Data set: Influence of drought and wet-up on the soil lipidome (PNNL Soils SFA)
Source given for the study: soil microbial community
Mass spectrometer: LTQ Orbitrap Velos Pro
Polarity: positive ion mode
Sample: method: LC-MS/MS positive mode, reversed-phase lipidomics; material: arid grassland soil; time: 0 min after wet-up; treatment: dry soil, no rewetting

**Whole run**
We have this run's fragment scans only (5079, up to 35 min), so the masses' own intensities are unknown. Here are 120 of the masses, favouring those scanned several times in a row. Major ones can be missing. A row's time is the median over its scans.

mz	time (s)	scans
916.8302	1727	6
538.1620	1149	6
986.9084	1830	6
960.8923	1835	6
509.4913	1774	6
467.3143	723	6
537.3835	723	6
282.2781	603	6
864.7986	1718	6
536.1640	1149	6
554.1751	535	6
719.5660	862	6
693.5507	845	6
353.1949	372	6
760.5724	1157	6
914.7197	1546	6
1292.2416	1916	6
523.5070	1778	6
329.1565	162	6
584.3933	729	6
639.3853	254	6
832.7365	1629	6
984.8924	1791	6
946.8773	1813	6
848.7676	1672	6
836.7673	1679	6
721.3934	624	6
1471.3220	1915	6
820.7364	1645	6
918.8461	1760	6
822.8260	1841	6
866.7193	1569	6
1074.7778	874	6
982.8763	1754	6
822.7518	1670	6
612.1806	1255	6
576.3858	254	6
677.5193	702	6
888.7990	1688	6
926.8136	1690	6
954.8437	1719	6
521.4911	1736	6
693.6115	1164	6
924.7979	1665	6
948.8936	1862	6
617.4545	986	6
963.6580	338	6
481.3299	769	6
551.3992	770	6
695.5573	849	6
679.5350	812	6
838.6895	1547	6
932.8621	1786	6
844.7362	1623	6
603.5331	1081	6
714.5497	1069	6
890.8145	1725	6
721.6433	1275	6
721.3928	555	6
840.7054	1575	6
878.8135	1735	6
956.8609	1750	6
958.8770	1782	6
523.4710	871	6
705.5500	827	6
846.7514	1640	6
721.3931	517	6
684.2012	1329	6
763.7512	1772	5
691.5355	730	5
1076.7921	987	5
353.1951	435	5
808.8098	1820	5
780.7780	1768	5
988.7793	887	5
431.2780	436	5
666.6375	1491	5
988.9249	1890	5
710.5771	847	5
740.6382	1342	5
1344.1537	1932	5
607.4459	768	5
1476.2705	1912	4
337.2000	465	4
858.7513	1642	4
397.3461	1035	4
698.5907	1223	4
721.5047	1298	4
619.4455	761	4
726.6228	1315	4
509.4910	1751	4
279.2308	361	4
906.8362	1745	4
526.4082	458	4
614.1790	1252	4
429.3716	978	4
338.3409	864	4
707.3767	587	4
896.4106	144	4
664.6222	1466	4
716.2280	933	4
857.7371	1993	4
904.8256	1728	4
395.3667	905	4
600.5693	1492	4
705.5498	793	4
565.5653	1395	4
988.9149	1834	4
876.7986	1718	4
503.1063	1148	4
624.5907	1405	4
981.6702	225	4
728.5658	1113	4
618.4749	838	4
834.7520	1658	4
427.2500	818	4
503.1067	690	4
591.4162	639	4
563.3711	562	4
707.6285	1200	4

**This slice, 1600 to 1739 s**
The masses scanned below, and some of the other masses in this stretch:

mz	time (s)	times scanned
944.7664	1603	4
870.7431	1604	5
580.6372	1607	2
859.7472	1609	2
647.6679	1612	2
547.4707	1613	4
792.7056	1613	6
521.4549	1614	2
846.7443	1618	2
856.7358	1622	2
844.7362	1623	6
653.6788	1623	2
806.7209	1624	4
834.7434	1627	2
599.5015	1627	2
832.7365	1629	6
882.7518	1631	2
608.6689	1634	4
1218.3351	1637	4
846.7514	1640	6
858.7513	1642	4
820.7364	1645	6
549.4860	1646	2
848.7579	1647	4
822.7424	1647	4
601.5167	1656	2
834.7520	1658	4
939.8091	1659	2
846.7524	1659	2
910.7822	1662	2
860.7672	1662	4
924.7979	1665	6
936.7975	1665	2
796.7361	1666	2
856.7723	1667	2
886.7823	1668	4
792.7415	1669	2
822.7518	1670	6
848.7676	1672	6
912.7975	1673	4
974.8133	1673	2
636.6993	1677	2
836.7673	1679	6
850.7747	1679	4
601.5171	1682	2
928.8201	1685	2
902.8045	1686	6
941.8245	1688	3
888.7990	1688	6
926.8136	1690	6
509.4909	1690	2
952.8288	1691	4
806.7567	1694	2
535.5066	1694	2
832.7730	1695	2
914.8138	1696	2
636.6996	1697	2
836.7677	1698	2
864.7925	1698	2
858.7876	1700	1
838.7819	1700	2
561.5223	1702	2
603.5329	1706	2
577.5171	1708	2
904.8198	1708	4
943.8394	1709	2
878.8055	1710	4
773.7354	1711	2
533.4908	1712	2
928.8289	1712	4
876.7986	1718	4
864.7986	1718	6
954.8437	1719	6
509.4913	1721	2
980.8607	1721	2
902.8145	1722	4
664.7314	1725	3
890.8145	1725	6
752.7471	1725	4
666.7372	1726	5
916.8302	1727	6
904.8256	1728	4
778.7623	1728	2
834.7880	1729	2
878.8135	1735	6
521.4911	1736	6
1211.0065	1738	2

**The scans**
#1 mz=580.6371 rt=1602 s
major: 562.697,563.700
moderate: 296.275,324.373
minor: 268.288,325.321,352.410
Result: Reads as inorganic or metal-containing ion. This scan alone may not settle the call. Estimated probability 0.78.

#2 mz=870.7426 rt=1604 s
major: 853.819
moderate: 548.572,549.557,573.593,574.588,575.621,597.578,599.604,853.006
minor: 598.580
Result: Best ion formula, uncertain: C55H98NO6+. The selected precursor is its M+2 isotope peak.

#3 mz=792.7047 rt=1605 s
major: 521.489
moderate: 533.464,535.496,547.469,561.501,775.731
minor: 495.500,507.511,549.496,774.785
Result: Composition C49H94NO6+; not identified further.

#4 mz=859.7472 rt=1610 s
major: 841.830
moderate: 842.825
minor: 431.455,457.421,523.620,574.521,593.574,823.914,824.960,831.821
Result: Best ion formula, uncertain: C53H99N2O6+. Another ion of the same compound would help confirm this.

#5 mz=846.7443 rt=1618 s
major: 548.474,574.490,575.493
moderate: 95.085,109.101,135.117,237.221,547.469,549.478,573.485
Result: Composition C53H98NO6+; not identified further. The selected precursor is its M+2 isotope peak.

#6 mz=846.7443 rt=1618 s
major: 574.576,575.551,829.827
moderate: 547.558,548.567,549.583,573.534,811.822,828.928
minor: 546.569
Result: Best ion formula, uncertain: C53H98NO6+. The selected precursor is its M+2 isotope peak.

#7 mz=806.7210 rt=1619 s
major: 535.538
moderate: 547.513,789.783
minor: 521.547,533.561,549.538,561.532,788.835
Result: Composition C50H96NO6+; not identified further. This scan alone may not settle the call. Much of the strong signal is not assigned to this ion.

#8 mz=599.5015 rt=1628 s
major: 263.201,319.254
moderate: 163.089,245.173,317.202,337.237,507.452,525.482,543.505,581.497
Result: Best ion formula, uncertain: C39H67O4+.

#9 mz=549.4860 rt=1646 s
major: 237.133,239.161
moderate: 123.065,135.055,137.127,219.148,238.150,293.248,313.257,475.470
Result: Composition C35H65O4+; not identified further. This scan alone may not settle the call.

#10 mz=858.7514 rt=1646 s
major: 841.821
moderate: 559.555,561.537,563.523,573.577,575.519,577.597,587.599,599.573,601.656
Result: Best ion formula, uncertain: C54H100NO6+.

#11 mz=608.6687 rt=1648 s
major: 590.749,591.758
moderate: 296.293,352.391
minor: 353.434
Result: Best ion formula, uncertain: C41H86NO+.

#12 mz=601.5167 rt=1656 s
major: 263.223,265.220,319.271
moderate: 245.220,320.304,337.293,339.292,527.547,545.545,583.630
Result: Best ion formula, uncertain: C39H69O4+. Much of the strong signal is not assigned to this ion.

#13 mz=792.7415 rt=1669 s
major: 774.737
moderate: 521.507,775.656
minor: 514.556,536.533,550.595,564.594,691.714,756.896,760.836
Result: Best ion formula, uncertain: C50H98NO5+.

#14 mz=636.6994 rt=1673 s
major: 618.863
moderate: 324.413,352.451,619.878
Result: Reads as inorganic or metal-containing ion. This scan alone may not settle the call. Estimated probability 0.78.

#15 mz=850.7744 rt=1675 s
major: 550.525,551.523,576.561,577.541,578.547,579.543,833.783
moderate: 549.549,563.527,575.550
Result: Composition C53H102NO6+; not identified further. The selected precursor is its M+2 isotope peak.

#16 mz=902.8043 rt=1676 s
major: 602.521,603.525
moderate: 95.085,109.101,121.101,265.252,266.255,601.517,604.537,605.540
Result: Fragments with one fitting formula: 121.101 C9H13+, 109.101 C8H13+, 95.085 C7H11+. No formula scored well. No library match.

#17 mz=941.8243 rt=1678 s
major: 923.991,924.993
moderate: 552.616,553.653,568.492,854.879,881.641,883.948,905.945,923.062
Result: Best ion formula, uncertain: C59H109N2O6+. Another ion of the same compound would help confirm this.

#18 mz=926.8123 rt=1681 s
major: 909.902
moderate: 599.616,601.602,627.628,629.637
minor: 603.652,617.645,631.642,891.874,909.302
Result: Best ion formula, uncertain: C59H108NO6+. This scan alone may not settle the call.

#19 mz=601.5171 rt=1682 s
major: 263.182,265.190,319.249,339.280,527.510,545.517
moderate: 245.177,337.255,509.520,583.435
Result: Best ion formula, uncertain: C39H69O4+. This scan alone may not settle the call. Much of the strong signal is not assigned to this ion.

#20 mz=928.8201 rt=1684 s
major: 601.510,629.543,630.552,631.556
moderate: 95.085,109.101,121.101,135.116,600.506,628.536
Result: Composition C59H108NO6+; not identified further. The selected precursor is its M+2 isotope peak.

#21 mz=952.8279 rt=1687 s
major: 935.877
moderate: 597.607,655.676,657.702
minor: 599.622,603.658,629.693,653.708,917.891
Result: Best ion formula, uncertain: C61H110NO6+. This scan alone may not settle the call. Much of the strong signal is not assigned to this ion.

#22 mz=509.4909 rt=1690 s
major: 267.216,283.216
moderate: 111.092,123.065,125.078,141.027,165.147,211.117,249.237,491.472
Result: Fragments with one fitting formula: 123.065 C4H11O4+. No formula scored well. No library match.

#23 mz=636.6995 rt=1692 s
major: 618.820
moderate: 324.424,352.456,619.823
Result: Reads as inorganic or metal-containing ion. This scan alone may not settle the call. Estimated probability 0.78.

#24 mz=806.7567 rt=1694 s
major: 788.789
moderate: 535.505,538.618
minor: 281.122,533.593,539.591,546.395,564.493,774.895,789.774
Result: Best ion formula, uncertain: C51H100NO5+.

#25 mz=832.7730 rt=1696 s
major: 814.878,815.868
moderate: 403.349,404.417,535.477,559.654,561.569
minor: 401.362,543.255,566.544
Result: Best ion formula, uncertain: C53H102NO5+. This scan alone may not settle the call.

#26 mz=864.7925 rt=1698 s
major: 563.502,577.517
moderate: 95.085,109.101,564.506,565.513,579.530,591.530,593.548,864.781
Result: Fragments with one fitting formula: 109.101 C8H13+, 95.085 C7H11+. No formula scored well. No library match.

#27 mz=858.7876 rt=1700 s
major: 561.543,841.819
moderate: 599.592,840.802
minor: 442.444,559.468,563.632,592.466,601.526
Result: Best ion formula, uncertain: C55H104NO5+. This scan alone may not settle the call.

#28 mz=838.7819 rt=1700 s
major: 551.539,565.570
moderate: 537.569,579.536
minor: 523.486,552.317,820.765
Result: Best ion formula, uncertain: C52H104NO6+.

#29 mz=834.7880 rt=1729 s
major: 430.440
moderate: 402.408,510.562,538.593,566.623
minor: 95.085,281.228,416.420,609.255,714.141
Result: Best ion formula, uncertain: C53H104NO5+. Estimated probability 0.84.
Peaks:
- 95.085 = C7H11+
- 402.408 = C28H52N+
- 430.440 = C30H56N+
- 538.593 = C36H76NO+
- 566.623 = C38H80NO+

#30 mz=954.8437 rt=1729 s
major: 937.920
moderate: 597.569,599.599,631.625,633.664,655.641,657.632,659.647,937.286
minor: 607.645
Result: Best ion formula, uncertain: C61H112NO6+.

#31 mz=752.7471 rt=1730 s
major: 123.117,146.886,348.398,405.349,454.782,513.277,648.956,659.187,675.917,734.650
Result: Best ion formula, uncertain: C48H98NO4+. This scan alone may not settle the call.

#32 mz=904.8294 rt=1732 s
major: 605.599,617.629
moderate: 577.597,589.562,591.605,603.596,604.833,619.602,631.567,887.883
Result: Best ion formula, uncertain: C57H110NO6+.

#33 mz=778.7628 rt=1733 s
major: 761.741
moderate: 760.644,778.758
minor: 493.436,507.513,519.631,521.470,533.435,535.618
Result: Best ion formula, uncertain: C50H100NO4+. This scan alone may not settle the call.

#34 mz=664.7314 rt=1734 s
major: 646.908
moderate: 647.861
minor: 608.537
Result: Reads as inorganic or metal-containing ion. This scan alone may not settle the call. Estimated probability 0.78.

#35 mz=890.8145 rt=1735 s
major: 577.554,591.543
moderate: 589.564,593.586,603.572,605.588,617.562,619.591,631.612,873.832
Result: Best ion formula, uncertain: C56H108NO6+.

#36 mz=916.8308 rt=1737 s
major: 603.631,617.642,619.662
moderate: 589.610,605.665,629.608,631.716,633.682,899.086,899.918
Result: Best ion formula, uncertain: C58H110NO6+.

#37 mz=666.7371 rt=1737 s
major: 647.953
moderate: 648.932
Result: Reads as inorganic or metal-containing ion. This scan alone may not settle the call. Estimated probability 0.71.

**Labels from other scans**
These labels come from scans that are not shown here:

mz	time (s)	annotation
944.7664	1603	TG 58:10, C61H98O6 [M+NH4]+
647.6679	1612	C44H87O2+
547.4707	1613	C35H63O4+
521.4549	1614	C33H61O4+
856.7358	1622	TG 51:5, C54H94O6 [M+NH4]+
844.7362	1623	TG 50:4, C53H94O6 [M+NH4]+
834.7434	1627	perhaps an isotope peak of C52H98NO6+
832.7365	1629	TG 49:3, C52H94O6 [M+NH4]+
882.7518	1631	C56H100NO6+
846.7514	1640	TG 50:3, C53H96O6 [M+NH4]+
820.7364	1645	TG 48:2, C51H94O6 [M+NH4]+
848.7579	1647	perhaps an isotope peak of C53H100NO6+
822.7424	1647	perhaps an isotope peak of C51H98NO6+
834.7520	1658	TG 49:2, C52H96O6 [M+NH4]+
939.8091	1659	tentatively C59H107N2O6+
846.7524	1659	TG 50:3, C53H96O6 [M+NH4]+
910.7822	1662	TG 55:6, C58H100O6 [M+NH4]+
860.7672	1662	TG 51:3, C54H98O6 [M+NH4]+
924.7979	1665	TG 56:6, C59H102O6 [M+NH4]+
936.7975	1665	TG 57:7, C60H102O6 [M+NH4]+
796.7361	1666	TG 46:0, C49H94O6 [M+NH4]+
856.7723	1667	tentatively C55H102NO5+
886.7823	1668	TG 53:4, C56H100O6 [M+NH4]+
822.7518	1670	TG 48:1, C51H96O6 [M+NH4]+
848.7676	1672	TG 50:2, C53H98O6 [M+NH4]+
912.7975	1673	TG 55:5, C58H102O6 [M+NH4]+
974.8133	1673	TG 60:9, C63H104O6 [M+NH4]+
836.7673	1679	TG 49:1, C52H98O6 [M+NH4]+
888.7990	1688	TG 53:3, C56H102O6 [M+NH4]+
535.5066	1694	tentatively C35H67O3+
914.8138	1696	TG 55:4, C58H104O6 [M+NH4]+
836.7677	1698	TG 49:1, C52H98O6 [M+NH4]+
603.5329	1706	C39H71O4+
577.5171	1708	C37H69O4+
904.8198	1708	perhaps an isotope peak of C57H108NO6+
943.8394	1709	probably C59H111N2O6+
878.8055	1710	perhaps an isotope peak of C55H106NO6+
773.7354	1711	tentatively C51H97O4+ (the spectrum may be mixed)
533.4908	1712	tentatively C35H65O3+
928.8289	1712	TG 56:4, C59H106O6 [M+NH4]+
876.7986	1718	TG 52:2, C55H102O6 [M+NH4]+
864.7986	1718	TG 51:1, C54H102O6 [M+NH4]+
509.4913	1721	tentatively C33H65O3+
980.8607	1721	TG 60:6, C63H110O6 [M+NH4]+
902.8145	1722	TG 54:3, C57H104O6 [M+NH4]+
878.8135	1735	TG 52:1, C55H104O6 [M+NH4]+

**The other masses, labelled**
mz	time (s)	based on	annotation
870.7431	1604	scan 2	perhaps an isotope peak of C55H98NO6+
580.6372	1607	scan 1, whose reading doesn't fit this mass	unknown
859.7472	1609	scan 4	tentatively C53H99N2O6+
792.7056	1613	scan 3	probably C49H94NO6+
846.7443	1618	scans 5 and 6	perhaps an isotope peak of C53H98NO6+
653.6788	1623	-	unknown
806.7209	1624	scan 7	probably C50H96NO6+ (the spectrum may be mixed)
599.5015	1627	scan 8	tentatively C39H67O4+
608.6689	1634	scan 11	tentatively C41H86NO+
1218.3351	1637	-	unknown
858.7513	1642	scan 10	tentatively C54H100NO6+
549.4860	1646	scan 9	probably C35H65O4+
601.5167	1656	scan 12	tentatively C39H69O4+ (the spectrum may be mixed)
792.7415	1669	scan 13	tentatively C50H98NO5+
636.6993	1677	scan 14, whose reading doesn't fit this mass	unknown
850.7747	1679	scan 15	perhaps an isotope peak of C53H102NO6+
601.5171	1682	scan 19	tentatively C39H69O4+ (the spectrum may be mixed)
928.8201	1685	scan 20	perhaps an isotope peak of C59H108NO6+
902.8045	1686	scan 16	unknown
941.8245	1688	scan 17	tentatively C59H109N2O6+
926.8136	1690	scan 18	tentatively C59H108NO6+
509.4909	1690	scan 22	unknown
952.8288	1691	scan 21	tentatively C61H110NO6+ (the spectrum may be mixed)
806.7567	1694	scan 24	tentatively C51H100NO5+
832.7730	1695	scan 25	tentatively C53H102NO5+
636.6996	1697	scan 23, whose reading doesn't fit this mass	unknown
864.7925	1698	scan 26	unknown
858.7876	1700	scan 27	tentatively C55H104NO5+
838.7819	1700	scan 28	tentatively C52H104NO6+
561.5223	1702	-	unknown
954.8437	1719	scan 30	tentatively C61H112NO6+
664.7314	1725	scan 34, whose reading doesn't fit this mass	unknown
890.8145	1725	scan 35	tentatively C56H108NO6+
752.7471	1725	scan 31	tentatively C48H98NO4+
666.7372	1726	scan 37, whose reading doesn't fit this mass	unknown
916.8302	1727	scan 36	tentatively C58H110NO6+
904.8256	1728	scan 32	tentatively C57H110NO6+
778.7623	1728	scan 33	tentatively C50H100NO4+
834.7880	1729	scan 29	tentatively C53H104NO5+
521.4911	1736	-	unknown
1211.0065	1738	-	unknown